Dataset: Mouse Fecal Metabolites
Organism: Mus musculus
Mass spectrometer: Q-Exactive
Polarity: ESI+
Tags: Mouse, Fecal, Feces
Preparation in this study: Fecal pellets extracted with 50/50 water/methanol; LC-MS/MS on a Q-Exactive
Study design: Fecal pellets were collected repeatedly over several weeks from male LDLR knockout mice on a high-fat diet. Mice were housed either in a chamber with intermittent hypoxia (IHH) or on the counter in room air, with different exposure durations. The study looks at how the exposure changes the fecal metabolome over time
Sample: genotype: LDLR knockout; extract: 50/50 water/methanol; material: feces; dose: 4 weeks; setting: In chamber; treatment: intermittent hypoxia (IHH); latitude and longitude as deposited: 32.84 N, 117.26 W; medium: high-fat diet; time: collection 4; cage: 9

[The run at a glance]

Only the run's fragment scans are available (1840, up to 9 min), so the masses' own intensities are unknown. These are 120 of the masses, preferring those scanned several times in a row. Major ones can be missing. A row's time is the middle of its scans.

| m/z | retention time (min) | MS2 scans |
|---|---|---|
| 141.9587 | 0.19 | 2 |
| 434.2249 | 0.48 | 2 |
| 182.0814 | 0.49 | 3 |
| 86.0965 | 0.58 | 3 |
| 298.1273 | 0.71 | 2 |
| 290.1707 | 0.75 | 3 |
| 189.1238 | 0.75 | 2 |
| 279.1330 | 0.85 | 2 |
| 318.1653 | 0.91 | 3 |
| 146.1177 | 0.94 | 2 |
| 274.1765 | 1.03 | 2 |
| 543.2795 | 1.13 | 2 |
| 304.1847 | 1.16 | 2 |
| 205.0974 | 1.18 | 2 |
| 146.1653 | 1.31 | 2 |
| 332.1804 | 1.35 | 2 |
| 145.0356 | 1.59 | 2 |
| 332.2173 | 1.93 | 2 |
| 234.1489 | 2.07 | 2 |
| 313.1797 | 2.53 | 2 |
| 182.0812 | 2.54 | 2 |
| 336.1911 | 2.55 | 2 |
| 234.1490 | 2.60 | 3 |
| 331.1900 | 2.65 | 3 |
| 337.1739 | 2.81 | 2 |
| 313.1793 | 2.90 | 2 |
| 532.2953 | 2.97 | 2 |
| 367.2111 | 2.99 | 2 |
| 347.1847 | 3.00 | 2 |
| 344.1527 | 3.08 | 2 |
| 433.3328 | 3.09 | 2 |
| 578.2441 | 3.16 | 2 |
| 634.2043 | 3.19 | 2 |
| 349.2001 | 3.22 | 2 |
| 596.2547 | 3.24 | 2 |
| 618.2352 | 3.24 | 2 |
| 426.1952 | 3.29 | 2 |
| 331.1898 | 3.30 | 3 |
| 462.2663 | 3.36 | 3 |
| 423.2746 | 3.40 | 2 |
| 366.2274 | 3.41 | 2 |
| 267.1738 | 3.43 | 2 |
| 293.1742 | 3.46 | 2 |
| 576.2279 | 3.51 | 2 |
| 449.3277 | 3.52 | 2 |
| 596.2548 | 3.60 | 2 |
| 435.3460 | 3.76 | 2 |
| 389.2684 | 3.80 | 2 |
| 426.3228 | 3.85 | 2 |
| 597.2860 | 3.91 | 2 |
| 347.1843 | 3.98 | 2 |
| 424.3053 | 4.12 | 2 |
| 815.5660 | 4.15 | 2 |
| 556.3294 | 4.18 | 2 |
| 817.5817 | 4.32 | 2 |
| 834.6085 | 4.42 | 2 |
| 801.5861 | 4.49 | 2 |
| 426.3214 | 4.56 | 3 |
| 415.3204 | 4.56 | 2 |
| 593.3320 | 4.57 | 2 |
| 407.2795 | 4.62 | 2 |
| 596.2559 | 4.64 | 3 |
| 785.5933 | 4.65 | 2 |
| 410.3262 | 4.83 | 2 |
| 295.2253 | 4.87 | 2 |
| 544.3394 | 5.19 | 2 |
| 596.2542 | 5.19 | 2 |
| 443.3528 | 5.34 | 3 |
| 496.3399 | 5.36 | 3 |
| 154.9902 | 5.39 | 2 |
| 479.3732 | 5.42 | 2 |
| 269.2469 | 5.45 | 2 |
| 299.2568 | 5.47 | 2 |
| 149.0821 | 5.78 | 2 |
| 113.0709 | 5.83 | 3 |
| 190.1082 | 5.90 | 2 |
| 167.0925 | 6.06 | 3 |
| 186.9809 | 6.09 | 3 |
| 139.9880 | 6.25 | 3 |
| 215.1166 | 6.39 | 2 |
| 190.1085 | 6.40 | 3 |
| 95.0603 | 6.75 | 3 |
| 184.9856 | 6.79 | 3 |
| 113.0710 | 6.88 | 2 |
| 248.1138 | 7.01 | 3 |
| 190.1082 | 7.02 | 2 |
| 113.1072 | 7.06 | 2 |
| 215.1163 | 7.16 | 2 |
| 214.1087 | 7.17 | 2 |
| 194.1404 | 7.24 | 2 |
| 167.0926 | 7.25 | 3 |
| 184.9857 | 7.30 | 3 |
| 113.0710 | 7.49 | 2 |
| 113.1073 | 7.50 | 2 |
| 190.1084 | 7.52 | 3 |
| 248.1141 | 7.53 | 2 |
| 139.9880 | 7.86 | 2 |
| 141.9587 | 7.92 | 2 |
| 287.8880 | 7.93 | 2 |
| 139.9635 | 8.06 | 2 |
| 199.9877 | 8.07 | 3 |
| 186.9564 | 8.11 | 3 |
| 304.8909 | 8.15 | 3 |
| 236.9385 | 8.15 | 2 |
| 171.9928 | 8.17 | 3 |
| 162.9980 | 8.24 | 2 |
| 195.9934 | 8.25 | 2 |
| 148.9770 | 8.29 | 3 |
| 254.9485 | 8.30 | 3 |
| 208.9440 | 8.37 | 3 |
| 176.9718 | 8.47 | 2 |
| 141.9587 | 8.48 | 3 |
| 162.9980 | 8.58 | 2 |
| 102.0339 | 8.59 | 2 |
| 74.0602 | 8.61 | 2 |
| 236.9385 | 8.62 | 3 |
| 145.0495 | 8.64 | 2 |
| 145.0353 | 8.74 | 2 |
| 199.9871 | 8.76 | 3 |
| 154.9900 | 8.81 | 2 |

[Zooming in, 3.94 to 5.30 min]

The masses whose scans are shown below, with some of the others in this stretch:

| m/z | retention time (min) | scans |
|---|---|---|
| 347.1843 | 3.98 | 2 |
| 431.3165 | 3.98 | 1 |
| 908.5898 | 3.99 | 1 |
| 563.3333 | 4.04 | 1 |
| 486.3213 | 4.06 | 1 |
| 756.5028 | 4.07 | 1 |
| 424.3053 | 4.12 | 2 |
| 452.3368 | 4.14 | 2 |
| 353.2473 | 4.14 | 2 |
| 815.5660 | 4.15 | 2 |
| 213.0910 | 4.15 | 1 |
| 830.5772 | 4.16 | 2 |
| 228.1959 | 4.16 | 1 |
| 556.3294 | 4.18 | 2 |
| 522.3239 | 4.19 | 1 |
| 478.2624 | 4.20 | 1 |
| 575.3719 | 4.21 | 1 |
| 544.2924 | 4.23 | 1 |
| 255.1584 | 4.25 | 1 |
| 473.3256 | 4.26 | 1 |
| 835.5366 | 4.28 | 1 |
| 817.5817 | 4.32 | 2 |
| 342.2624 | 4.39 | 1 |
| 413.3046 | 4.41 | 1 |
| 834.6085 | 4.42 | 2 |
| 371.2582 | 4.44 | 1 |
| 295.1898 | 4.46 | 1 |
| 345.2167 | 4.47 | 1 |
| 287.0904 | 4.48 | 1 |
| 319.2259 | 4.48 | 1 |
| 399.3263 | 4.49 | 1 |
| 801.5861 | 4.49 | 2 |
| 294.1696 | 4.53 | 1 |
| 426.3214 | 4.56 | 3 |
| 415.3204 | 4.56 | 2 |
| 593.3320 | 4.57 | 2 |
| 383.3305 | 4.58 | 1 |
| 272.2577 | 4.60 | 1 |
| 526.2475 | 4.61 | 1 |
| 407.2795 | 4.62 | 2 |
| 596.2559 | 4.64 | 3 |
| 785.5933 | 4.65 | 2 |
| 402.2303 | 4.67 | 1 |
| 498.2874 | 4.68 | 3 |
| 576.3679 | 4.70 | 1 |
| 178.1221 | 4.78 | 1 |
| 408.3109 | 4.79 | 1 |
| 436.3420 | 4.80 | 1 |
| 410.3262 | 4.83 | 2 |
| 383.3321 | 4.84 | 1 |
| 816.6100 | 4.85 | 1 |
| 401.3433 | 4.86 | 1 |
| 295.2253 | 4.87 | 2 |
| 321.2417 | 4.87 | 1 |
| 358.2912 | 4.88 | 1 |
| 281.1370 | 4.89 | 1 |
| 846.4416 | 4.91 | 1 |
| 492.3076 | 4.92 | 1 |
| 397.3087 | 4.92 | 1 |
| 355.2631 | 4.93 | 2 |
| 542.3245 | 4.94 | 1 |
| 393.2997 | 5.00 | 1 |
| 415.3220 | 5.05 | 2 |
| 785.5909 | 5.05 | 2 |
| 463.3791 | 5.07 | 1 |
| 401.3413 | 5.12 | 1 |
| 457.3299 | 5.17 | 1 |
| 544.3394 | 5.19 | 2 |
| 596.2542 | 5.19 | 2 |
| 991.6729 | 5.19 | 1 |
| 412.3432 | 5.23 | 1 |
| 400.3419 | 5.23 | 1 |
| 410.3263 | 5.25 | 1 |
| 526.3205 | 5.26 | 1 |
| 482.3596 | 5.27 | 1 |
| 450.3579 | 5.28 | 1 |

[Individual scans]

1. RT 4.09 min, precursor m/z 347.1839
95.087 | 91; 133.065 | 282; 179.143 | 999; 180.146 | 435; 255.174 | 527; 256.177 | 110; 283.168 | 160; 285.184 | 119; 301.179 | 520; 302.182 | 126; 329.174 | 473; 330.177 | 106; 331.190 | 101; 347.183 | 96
Ion C20H27O5+, likely [M+H]+ of C20H26O5; structure open.
Assigned peaks: m/z 347.183 C20H27O5+ precursor | m/z 329.174 C20H25O4+ loss of H2O | m/z 301.179 C19H25O3+ loss of CH2O2 | m/z 285.184 C19H25O2+ loss of CH2O3 | m/z 283.168 C19H23O2+ loss of CH2O2 + H2O | m/z 255.174 C18H23O+ loss of C2H4O4 | m/z 179.143 C12H19O+ | m/z 133.065 C9H9O+ | m/z 95.087 C7H11+

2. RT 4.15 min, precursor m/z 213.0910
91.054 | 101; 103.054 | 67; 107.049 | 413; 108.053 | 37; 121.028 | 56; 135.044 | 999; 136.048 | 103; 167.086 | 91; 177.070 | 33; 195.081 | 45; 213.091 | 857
Ion formula C14H13O2+; adduct and structure open. Class: Stilbenes.
Assigned peaks: m/z 213.091 C14H13O2+ precursor | m/z 195.081 C14H11O+ loss of H2O | m/z 167.086 C13H11+ loss of CH2O2 | m/z 135.044 C8H7O2+ loss of C6H6 | m/z 121.028 C7H5O2+ loss of C7H8 | m/z 107.049 C7H7O+ | m/z 103.054 C8H7+ | m/z 91.054 C7H7+

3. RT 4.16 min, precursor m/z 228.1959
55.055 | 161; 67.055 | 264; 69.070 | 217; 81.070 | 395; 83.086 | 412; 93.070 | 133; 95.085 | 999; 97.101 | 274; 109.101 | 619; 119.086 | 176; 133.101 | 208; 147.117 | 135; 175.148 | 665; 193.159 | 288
Ion formula C13H26NO2+; adduct and structure open. Class: Fatty Acyls.
Assigned peaks: m/z 193.159 C13H21O+ loss of H2O + NH3 | m/z 175.148 C13H19+ loss of 2 H2O + NH3 | m/z 147.117 C11H15+ | m/z 133.101 C10H13+ | m/z 119.086 C9H11+ | m/z 109.101 C8H13+ | m/z 97.101 C7H13+ | m/z 95.085 C7H11+ | m/z 93.070 C7H9+ | m/z 83.086 C6H11+ | m/z 81.070 C6H9+ | m/z 69.070 C5H9+ | m/z 67.055 C5H7+ | m/z 55.055 C4H7+

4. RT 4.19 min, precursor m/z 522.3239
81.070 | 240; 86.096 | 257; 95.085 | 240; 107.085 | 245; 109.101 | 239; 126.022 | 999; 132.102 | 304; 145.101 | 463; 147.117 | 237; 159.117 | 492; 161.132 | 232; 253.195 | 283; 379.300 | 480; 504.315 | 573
Level 4: C29H48NO5S+.
Assigned peaks: m/z 504.315 C29H46NO4S+ loss of H2O | m/z 379.300 C27H39O+ | m/z 253.195 C19H25+ | m/z 161.132 C12H17+ | m/z 159.117 C12H15+ | m/z 147.117 C11H15+ | m/z 145.101 C11H13+ | m/z 132.102 C6H14NO2+ | m/z 126.022 C2H8NO3S+ | m/z 109.101 C8H13+ | m/z 107.085 C8H11+ | m/z 95.085 C7H11+ | m/z 86.096 C5H12N+ | m/z 81.070 C6H9+

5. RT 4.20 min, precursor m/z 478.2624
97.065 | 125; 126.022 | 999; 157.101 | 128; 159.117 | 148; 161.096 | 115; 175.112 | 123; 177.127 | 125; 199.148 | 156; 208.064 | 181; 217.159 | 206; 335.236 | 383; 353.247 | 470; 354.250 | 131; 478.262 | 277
Level 3: related to the [M+H-2H2O]+ ion of taurohyocholic acid, CC(CCC(=O)NCCS(=O)(=O)O)C1CCC2C3C(O)C(O)C4CC(O)CCC4(C)C3CCC12C, with -H2 (-2.0157 Da). Ion formula C26H40NO5S+. The link is tentative.
Assigned peaks: m/z 478.262 C26H40NO5S+ precursor | m/z 353.247 C24H33O2+ | m/z 335.236 C24H31O+ | m/z 208.064 C7H14NO4S+ | m/z 199.148 C15H19+ | m/z 177.127 C12H17O+ | m/z 175.112 C12H15O+ | m/z 161.096 C11H13O+ | m/z 159.117 C12H15+ | m/z 157.101 C12H13+ | m/z 126.022 C2H8NO3S+

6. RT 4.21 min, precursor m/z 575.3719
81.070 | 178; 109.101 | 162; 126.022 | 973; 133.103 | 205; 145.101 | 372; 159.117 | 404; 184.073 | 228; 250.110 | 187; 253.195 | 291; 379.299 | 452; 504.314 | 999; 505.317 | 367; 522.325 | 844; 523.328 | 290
[M+NH4]+ of C29H51NO7S; a weak lead is CC(CCCC(C)C1CCC2C3C(O)CC4CC(O)CCC4(C)C3CC(O)C12C)C(=O)NCCS(=O)(=O)O or something close to it. Class: Steroids and steroid derivatives.
Ranked candidates for C29H51NO7S [M+NH4]+: 27% CC(CCCC(C)C1CCC2C3C(O)CC4CC(O)CCC4(C)C3CC(O)C12C)C(=O)NCCS(=O)(=O)O | 3% CC(CCCC(C)C1CCC2C3C(O)CC4CC(O)CC(O)C4(C)C3CCC12C)C(=O)NCCS(=O)(=O)O | 70% not listed
Assigned peaks: m/z 522.325 C29H48NO5S+ loss of 2 H2O + NH3 | m/z 504.314 C29H46NO4S+ | m/z 253.195 C19H25+ | m/z 250.110 C10H20NO4S+ | m/z 159.117 C12H15+ | m/z 145.101 C11H13+ | m/z 126.022 C2H8NO3S+ | m/z 109.101 C8H13+ | m/z 81.070 C6H9+

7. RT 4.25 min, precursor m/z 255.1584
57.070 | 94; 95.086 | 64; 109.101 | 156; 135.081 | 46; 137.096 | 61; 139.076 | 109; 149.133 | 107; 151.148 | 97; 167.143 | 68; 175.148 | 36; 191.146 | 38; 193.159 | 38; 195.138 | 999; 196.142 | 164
Ion formula C14H23O4+; adduct and structure open.
Assigned peaks: m/z 195.138 C12H19O2+ loss of C2H4O2 | m/z 167.143 C11H19O+ loss of C3H4O3 | m/z 151.148 C11H19+ | m/z 149.133 C11H17+ | m/z 139.076 C8H11O2+ | m/z 137.096 C9H13O+ | m/z 135.081 C9H11O+ | m/z 109.101 C8H13+ | m/z 95.086 C7H11+ | m/z 57.070 C4H9+

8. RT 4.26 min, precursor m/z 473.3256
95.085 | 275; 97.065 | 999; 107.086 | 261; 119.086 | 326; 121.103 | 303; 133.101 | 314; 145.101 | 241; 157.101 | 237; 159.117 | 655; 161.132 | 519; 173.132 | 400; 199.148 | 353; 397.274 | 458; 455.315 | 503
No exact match. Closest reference: Asiatic Acid, CC1CCC2(C(=O)O)CCC3(C)C(=CCC4C5(C)CC(O)C(O)C(C)(CO)C5CCC43C)C2C1C ([M+H-H2O]+ 471.3469), shifted by +1.9793 (+O -CH2). That gives C29H45O5+. The formula is firmer than the structure.
Assigned peaks: m/z 455.315 C29H43O4+ loss of H2O | m/z 199.148 C15H19+ | m/z 173.132 C13H17+ | m/z 161.132 C12H17+ | m/z 159.117 C12H15+ | m/z 157.101 C12H13+ | m/z 145.101 C11H13+ | m/z 133.101 C10H13+ | m/z 119.086 C9H11+ | m/z 107.086 C8H11+ | m/z 97.065 C6H9O+ | m/z 95.085 C7H11+

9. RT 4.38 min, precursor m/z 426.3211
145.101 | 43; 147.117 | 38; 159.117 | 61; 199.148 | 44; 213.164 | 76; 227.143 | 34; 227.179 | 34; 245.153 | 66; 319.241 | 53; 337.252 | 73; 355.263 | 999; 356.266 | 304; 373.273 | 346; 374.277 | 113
Level 2: cholic acid | C24H40O5 | [M+NH4]+ | CC(CCC(=O)O)C1CCC2C3C(O)CC4CC(O)CCC4(C)C3CC(O)C12C. (Steroids and steroid derivatives).
Assigned peaks: m/z 373.273 C24H37O3+ loss of 2 H2O + NH3 | m/z 355.263 C24H35O2+ | m/z 337.252 C24H33O+ | m/z 227.179 C17H23+ | m/z 227.143 C16H19O+ | m/z 213.164 C16H21+ | m/z 199.148 C15H19+ | m/z 159.117 C12H15+ | m/z 147.117 C11H15+ | m/z 145.101 C11H13+

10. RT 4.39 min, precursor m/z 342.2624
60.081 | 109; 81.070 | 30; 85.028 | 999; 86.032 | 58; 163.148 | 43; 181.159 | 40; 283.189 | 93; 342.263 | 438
CAR 12:1, C19H35NO4, [M+H]+; acylcarnitine by its class-specific fragments. The chain is known only by its carbons and double bonds.
Assigned peaks: m/z 342.263 C19H36NO4+ precursor | m/z 283.189 C16H27O4+ loss of C3H9N | m/z 163.148 C12H19+ | m/z 85.028 C4H5O2+ | m/z 60.081 C3H10N+

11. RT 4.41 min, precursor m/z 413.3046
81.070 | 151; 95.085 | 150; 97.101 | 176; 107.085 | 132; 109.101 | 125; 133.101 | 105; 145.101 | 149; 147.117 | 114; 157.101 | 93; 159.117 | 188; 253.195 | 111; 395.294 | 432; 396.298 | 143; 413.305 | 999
Ion formula C27H41O3+; adduct and structure open. Class: Steroids and steroid derivatives.
Assigned peaks: m/z 413.305 C27H41O3+ precursor | m/z 395.294 C27H39O2+ loss of H2O | m/z 253.195 C19H25+ | m/z 159.117 C12H15+ | m/z 157.101 C12H13+ | m/z 147.117 C11H15+ | m/z 145.101 C11H13+ | m/z 133.101 C10H13+ | m/z 109.101 C8H13+ | m/z 107.085 C8H11+ | m/z 97.101 C7H13+ | m/z 95.085 C7H11+ | m/z 81.070 C6H9+

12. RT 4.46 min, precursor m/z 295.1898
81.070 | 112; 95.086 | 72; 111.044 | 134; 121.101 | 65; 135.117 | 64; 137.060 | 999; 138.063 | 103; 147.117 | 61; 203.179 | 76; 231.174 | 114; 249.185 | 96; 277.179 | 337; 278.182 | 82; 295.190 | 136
Ion C17H27O4+, likely [M+H]+ of C17H26O4; structure open.
Assigned peaks: m/z 295.190 C17H27O4+ precursor | m/z 277.179 C17H25O3+ loss of H2O | m/z 249.185 C16H25O2+ loss of CH2O2 | m/z 231.174 C16H23O+ loss of CH2O2 + H2O | m/z 203.179 C15H23+ loss of C2H4O4 | m/z 147.117 C11H15+ | m/z 137.060 C8H9O2+ | m/z 135.117 C10H15+ | m/z 121.101 C9H13+ | m/z 111.044 C6H7O2+ | m/z 95.086 C7H11+ | m/z 81.070 C6H9+

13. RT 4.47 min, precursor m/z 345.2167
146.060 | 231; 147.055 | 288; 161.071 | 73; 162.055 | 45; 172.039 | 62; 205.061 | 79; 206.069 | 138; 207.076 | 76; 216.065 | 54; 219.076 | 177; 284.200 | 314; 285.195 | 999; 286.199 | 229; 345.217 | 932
Ion C20H29N2O3+, likely [M+H]+ of C20H28N2O3; structure open.
Assigned peaks: m/z 345.217 C20H29N2O3+ precursor | m/z 285.195 C18H25N2O+ loss of C2H4O2 | m/z 284.200 C19H26NO+ loss of CH3NO2 | m/z 219.076 C11H11N2O3+ | m/z 216.065 C12H10NO3+ | m/z 207.076 C10H11N2O3+ | m/z 206.069 C10H10N2O3+• | m/z 205.061 C10H9N2O3+ | m/z 172.039 C10H6NO2+ | m/z 162.055 C9H8NO2+ | m/z 161.071 C9H9N2O+ | m/z 147.055 C8H7N2O+ | m/z 146.060 C9H8NO+

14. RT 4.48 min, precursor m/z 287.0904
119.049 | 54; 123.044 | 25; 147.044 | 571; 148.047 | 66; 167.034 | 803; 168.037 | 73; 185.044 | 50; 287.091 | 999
Putatively Sakuranetin (C16H14O5, [M+H]+): C1(=O)CC(c2ccc(O)cc2)Oc2cc(OC)cc(O)c21.
Assigned peaks: m/z 287.091 C16H15O5+ precursor | m/z 167.034 C8H7O4+ | m/z 147.044 C9H7O2+ | m/z 123.044 C7H7O2+ | m/z 119.049 C8H7O+

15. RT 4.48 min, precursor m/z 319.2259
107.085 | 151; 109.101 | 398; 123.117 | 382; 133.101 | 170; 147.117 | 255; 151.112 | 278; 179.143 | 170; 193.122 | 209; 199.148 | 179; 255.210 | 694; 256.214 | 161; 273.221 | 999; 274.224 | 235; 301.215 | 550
Ion formula C20H31O3+; adduct and structure open. Class: Prenol lipids.
Assigned peaks: m/z 301.215 C20H29O2+ loss of H2O | m/z 273.221 C19H29O+ loss of CH2O2 | m/z 255.210 C19H27+ loss of CH2O2 + H2O | m/z 199.148 C15H19+ | m/z 193.122 C12H17O2+ | m/z 179.143 C12H19O+ | m/z 151.112 C10H15O+ | m/z 147.117 C11H15+ | m/z 133.101 C10H13+ | m/z 123.117 C9H15+ | m/z 109.101 C8H13+ | m/z 107.085 C8H11+

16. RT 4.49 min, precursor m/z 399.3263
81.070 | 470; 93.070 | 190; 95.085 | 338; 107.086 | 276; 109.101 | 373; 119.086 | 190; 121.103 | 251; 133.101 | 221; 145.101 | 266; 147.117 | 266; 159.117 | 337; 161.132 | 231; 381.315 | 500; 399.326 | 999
Best ion formula, uncertain: C27H43O2+.
Assigned peaks: m/z 399.326 C27H43O2+ precursor | m/z 381.315 C27H41O+ loss of H2O | m/z 161.132 C12H17+ | m/z 159.117 C12H15+ | m/z 147.117 C11H15+ | m/z 145.101 C11H13+ | m/z 133.101 C10H13+ | m/z 119.086 C9H11+ | m/z 109.101 C8H13+ | m/z 107.086 C8H11+ | m/z 95.085 C7H11+ | m/z 93.070 C7H9+ | m/z 81.070 C6H9+

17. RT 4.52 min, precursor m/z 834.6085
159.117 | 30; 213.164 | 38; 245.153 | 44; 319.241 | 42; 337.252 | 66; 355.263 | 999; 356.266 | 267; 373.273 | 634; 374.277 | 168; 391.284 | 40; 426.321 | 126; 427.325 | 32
Ion formula C48H84NO10+; adduct and structure open.
Assigned peaks: m/z 426.321 C24H44NO5+ | m/z 391.284 C24H39O4+ | m/z 373.273 C24H37O3+ | m/z 355.263 C24H35O2+ | m/z 337.252 C24H33O+ | m/z 319.241 C24H31+ | m/z 245.153 C16H21O2+

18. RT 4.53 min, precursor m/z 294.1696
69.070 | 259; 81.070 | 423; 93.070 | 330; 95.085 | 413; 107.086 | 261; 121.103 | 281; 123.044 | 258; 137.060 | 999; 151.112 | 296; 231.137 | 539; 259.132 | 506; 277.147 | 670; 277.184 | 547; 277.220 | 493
Best ion formula, uncertain: C16H24NO4+.
Assigned peaks: m/z 259.132 C16H19O3+ loss of H2O + NH3 | m/z 231.137 C15H19O2+ loss of CH5NO2 | m/z 151.112 C10H15O+ | m/z 137.060 C8H9O2+ | m/z 123.044 C7H7O2+ | m/z 107.086 C8H11+ | m/z 95.085 C7H11+ | m/z 93.070 C7H9+ | m/z 81.070 C6H9+ | m/z 69.070 C5H9+

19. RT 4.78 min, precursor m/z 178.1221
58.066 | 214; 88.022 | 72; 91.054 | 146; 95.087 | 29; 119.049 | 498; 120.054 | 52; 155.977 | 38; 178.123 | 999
Ion formula C11H16NO+; adduct and structure open.
Ranked candidates for C11H16NO [M]+: 28% (3-formylphenyl)methyl-trimethylazanium, C[N+](C)(C)Cc1cccc(C=O)c1 | 27% (2-formylphenyl)methyl-trimethylazanium, C[N+](C)(C)Cc1ccccc1C=O | 16% trimethyl(phenacyl)azanium, C[N+](C)(C)CC(=O)c1ccccc1 | 4% (4-formylphenyl)methyl-trimethylazanium, C[N+](C)(C)Cc1ccc(C=O)cc1 | 25% not listed
Assigned peaks: m/z 178.123 C11H16NO+ precursor | m/z 119.049 C8H7O+ loss of C3H9N | m/z 95.087 C7H11+ loss of C4H5NO | m/z 91.054 C7H7+ loss of C4H9NO | m/z 58.066 C3H8N+

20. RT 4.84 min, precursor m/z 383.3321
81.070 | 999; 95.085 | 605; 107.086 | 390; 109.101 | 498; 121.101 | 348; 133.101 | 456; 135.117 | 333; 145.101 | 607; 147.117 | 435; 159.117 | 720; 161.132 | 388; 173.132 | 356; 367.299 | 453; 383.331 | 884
Ion formula C27H43O+; adduct and structure open. Class: Steroids and steroid derivatives.
Assigned peaks: m/z 383.331 C27H43O+ precursor | m/z 367.299 C26H39O+ loss of CH4 | m/z 173.132 C13H17+ | m/z 161.132 C12H17+ | m/z 159.117 C12H15+ | m/z 147.117 C11H15+ | m/z 145.101 C11H13+ | m/z 135.117 C10H15+ | m/z 133.101 C10H13+ | m/z 121.101 C9H13+ | m/z 109.101 C8H13+ | m/z 107.086 C8H11+ | m/z 95.085 C7H11+ | m/z 81.070 C6H9+

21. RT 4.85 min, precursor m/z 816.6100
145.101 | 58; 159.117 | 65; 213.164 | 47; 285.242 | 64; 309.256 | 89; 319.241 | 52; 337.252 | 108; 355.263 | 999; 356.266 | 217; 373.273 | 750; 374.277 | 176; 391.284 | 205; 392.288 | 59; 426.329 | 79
Fragments with one fitting formula: 159.117 C12H15+, 145.101 C11H13+.

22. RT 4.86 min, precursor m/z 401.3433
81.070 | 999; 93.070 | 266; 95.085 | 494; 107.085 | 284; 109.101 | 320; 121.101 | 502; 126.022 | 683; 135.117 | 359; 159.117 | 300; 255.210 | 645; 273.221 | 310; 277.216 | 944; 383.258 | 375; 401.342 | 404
Ion formula C27H45O2+; adduct and structure open. Class: Steroids and steroid derivatives.
Ranked candidates for C27H44O2 [M+H]+: 8% 22-ketocholesterol, CC(C)CCC(=O)C(C)C1CCC2C3CC=C4CC(O)CCC4(C)C3CCC12C | 7% CC(C)CCC(=O)C(C)C1CCC2C3CC=C4CC(C)(O)CCC4C3CCC12C | 85% not listed
Assigned peaks: m/z 401.342 C27H45O2+ precursor | m/z 277.216 C18H29O2+ | m/z 273.221 C19H29O+ | m/z 255.210 C19H27+ | m/z 159.117 C12H15+ | m/z 135.117 C10H15+ | m/z 121.101 C9H13+ | m/z 109.101 C8H13+ | m/z 107.085 C8H11+ | m/z 95.085 C7H11+ | m/z 93.070 C7H9+ | m/z 81.070 C6H9+

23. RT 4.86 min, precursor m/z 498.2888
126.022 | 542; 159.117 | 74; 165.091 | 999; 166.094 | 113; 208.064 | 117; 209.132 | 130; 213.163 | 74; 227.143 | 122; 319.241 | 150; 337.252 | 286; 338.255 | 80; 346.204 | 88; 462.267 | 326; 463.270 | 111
Ion formula C26H44NO6S+; adduct and structure open. Class: Prenol lipids.
Assigned peaks: m/z 462.267 C26H40NO4S+ loss of 2 H2O | m/z 346.204 C17H32NO4S+ | m/z 337.252 C24H33O+ | m/z 319.241 C24H31+ | m/z 227.143 C16H19O+ | m/z 213.163 C16H21+ | m/z 209.132 C16H17+ | m/z 208.064 C7H14NO4S+ | m/z 165.091 C10H13O2+ | m/z 159.117 C12H15+ | m/z 126.022 C2H8NO3S+

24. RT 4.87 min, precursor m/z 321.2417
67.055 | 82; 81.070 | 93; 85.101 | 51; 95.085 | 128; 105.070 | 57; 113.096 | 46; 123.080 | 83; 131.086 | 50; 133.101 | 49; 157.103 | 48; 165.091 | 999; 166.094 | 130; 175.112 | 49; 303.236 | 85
Ion formula C20H33O3+; adduct and structure open.
Assigned peaks: m/z 175.112 C12H15O+ | m/z 165.091 C10H13O2+ | m/z 133.101 C10H13+ | m/z 131.086 C10H11+ | m/z 123.080 C8H11O+ | m/z 113.096 C7H13O+ | m/z 105.070 C8H9+ | m/z 95.085 C7H11+ | m/z 85.101 C6H13+ | m/z 81.070 C6H9+ | m/z 67.055 C5H7+

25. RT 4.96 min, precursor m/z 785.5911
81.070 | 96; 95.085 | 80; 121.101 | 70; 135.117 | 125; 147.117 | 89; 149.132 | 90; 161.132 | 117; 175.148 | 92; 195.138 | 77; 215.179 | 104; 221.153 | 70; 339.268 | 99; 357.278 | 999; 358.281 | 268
Ion formula C48H81O8+; adduct and structure open.
Assigned peaks: m/z 357.278 C24H37O2+ | m/z 339.268 C24H35O+ | m/z 221.153 C14H21O2+ | m/z 215.179 C16H23+ | m/z 195.138 C12H19O2+ | m/z 175.148 C13H19+ | m/z 161.132 C12H17+ | m/z 149.132 C11H17+ | m/z 147.117 C11H15+ | m/z 135.117 C10H15+ | m/z 121.101 C9H13+ | m/z 95.085 C7H11+ | m/z 81.070 C6H9+

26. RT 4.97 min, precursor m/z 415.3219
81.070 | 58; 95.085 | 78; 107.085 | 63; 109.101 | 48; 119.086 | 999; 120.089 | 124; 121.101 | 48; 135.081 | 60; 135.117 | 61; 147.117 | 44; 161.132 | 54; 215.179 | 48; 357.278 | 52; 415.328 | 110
Ion formula C27H43O3+; adduct and structure open. Class: Steroids and steroid derivatives.
Assigned peaks: m/z 357.278 C24H37O2+ loss of C3H6O | m/z 215.179 C16H23+ | m/z 161.132 C12H17+ | m/z 147.117 C11H15+ | m/z 135.117 C10H15+ | m/z 135.081 C9H11O+ | m/z 121.101 C9H13+ | m/z 119.086 C9H11+ | m/z 109.101 C8H13+ | m/z 107.085 C8H11+ | m/z 95.085 C7H11+ | m/z 81.070 C6H9+

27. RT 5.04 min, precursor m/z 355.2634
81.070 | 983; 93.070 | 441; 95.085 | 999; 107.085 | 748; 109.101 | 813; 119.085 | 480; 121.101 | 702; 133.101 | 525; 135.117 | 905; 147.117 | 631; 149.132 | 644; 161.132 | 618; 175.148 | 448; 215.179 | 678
Ion formula C24H35O2+; adduct and structure open.
Assigned peaks: m/z 215.179 C16H23+ | m/z 175.148 C13H19+ | m/z 161.132 C12H17+ | m/z 149.132 C11H17+ | m/z 147.117 C11H15+ | m/z 135.117 C10H15+ | m/z 133.101 C10H13+ | m/z 121.101 C9H13+ | m/z 119.085 C9H11+ | m/z 109.101 C8H13+ | m/z 107.085 C8H11+ | m/z 95.085 C7H11+ | m/z 93.070 C7H9+ | m/z 81.070 C6H9+

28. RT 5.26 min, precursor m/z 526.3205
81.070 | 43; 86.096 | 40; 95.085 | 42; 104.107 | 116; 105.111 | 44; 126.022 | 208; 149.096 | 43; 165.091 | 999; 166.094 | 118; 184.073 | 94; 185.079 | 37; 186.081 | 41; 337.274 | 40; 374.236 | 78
Ion C28H48NO6S+, likely [M+H]+ of C28H47NO6S; structure open. Class: Prenol lipids.
Ranked candidates for C28H47NO6S [M+H]+: 15% Cc1c(C)c2c(c(C)c1O)CCC(C)(CCCC(C)CCCC(C)CCC(=O)NCCS(=O)(=O)O)O2 (in silico) | 85% not listed
Assigned peaks: m/z 374.236 C19H36NO4S+ | m/z 165.091 C10H13O2+ | m/z 149.096 C10H13O+ | m/z 126.022 C2H8NO3S+ | m/z 104.107 C5H14NO+ | m/z 95.085 C7H11+ | m/z 86.096 C5H12N+ | m/z 81.070 C6H9+

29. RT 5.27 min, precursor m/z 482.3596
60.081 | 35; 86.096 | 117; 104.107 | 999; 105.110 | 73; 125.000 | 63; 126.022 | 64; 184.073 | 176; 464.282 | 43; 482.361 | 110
[M+H]+ of LPC O-16:0, C24H52NO6P; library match, given at the level the spectrum supports.
Assigned peaks: m/z 482.361 C24H53NO6P+ precursor | m/z 184.073 C5H15NO4P+ | m/z 125.000 C2H6O4P+ | m/z 104.107 C5H14NO+ | m/z 86.096 C5H12N+ | m/z 60.081 C3H10N+

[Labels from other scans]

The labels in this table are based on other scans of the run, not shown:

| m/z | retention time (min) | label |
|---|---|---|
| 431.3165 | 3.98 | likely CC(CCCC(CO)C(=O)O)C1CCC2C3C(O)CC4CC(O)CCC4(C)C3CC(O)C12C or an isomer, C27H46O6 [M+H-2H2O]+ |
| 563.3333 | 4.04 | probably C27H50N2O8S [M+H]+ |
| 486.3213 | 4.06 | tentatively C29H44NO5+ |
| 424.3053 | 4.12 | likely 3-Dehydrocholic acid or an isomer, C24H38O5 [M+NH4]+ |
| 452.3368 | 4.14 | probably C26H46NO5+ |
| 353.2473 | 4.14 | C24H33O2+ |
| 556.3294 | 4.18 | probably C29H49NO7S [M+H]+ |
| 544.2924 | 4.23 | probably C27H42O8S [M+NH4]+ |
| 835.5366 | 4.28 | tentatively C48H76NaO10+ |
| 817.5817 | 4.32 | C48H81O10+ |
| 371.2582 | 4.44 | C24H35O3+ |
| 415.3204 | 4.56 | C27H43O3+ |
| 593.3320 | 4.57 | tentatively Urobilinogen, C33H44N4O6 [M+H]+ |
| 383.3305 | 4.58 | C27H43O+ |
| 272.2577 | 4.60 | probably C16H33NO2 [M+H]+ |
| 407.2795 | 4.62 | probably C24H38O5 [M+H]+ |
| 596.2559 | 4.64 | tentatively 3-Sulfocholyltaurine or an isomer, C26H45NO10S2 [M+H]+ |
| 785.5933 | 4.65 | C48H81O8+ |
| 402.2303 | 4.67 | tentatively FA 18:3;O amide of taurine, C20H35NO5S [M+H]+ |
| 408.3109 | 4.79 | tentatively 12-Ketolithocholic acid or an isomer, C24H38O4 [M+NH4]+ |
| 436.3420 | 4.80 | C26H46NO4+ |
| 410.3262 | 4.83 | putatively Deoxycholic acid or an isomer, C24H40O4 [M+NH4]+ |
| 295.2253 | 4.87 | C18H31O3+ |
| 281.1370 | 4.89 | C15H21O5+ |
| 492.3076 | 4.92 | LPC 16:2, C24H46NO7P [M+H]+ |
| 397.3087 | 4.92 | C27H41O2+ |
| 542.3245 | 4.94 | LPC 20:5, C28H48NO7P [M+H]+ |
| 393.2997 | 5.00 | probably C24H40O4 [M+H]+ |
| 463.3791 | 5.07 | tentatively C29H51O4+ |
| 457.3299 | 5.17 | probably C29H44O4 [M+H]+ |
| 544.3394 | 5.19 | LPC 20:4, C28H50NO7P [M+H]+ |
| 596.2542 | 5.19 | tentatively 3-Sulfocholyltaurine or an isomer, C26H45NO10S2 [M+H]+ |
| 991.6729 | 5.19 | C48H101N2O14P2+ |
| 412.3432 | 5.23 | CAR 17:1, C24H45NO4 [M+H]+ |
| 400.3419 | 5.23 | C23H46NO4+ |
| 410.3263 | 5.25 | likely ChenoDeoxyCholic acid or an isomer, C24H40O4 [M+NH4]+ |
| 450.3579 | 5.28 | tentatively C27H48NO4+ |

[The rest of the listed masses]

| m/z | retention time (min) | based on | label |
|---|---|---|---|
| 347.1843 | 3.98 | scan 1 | probably C20H26O5 [M+H]+ |
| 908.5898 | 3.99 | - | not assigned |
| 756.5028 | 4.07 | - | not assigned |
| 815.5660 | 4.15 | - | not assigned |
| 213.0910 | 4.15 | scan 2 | C14H13O2+ |
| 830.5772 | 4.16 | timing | probably [2M+NH4]+ of the molecule that gives 424.3053 (likely 3-Dehydrocholic acid or an isomer) |
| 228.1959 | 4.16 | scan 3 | C13H26NO2+ |
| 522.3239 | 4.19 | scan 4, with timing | probably [M+H-2H2O]+ of the molecule that gives 575.3719 (C29H51NO7S) |
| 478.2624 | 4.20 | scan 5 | C26H40NO5S+ |
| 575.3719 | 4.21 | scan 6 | tentatively CC(CCCC(C)C1CCC2C3C(O)CC4CC(O)CCC4(C)C3CC(O)C12C)C(=O)NCCS(=O)(=O)O or an isomer, C29H51NO7S [M+NH4]+ |
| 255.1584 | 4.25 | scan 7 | C14H23O4+ |
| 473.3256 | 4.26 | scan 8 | C29H45O5+ |
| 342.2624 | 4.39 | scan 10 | CAR 12:1, C19H35NO4 [M+H]+ |
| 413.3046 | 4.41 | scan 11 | C27H41O3+ |
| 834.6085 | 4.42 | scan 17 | C48H84NO10+ |
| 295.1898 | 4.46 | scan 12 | probably C17H26O4 [M+H]+ |
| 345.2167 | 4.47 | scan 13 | probably C20H28N2O3 [M+H]+ |
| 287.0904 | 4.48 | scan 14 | putatively Sakuranetin, C16H14O5 [M+H]+ |
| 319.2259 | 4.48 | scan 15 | C20H31O3+ |
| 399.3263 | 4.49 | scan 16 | tentatively C27H43O2+ |
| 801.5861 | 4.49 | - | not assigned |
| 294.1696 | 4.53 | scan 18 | tentatively C16H24NO4+ |
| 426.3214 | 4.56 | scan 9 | putatively cholic acid, C24H40O5 [M+NH4]+ |
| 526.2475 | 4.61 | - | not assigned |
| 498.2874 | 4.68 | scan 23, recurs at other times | C26H44NO6S+ (perhaps background, or a peak's tail) |
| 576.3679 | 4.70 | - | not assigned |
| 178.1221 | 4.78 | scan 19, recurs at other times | C11H16NO+ (perhaps background, or a peak's tail) |
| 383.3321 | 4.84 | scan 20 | C27H43O+ |
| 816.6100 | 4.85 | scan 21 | not assigned |
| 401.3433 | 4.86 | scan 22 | C27H45O2+ |
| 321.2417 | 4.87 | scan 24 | C20H33O3+ |
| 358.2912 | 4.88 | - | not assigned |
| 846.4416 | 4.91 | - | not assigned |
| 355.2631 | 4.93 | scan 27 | C24H35O2+ |
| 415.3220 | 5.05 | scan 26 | C27H43O3+ |
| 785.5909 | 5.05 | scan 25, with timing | probably [2M+H]+ of the molecule that gives 393.2997 (C24H40O4) |
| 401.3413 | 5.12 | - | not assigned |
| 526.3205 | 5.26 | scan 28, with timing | probably C28H47NO6S [M+H]+, though it may just be [M+2Na-H]+ of the molecule that gives 482.3596 (putatively LPC O-16:0) |
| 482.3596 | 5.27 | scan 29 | putatively LPC O-16:0, C24H52NO6P [M+H]+ |

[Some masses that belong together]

- At 4.12 min, 2 masses probably come from one molecule, likely 3-Dehydrocholic acid or an isomer (C24H38O5): 424.3053 [M+NH4]+ and 830.5772 [2M+NH4]+.
- At 4.21 min, 2 masses probably come from one molecule, tentatively CC(CCCC(C)C1CCC2C3C(O)CC4CC(O)CCC4(C)C3CC(O)C12C)C(=O)NCCS(=O)(=O)O or an isomer (C29H51NO7S): 575.3719 [M+NH4]+ and 522.3239 [M+H-2H2O]+.
- At 5.00 min, 2 masses probably come from one molecule, C24H40O4: 393.2997 [M+H]+ and 785.5909 [2M+H]+.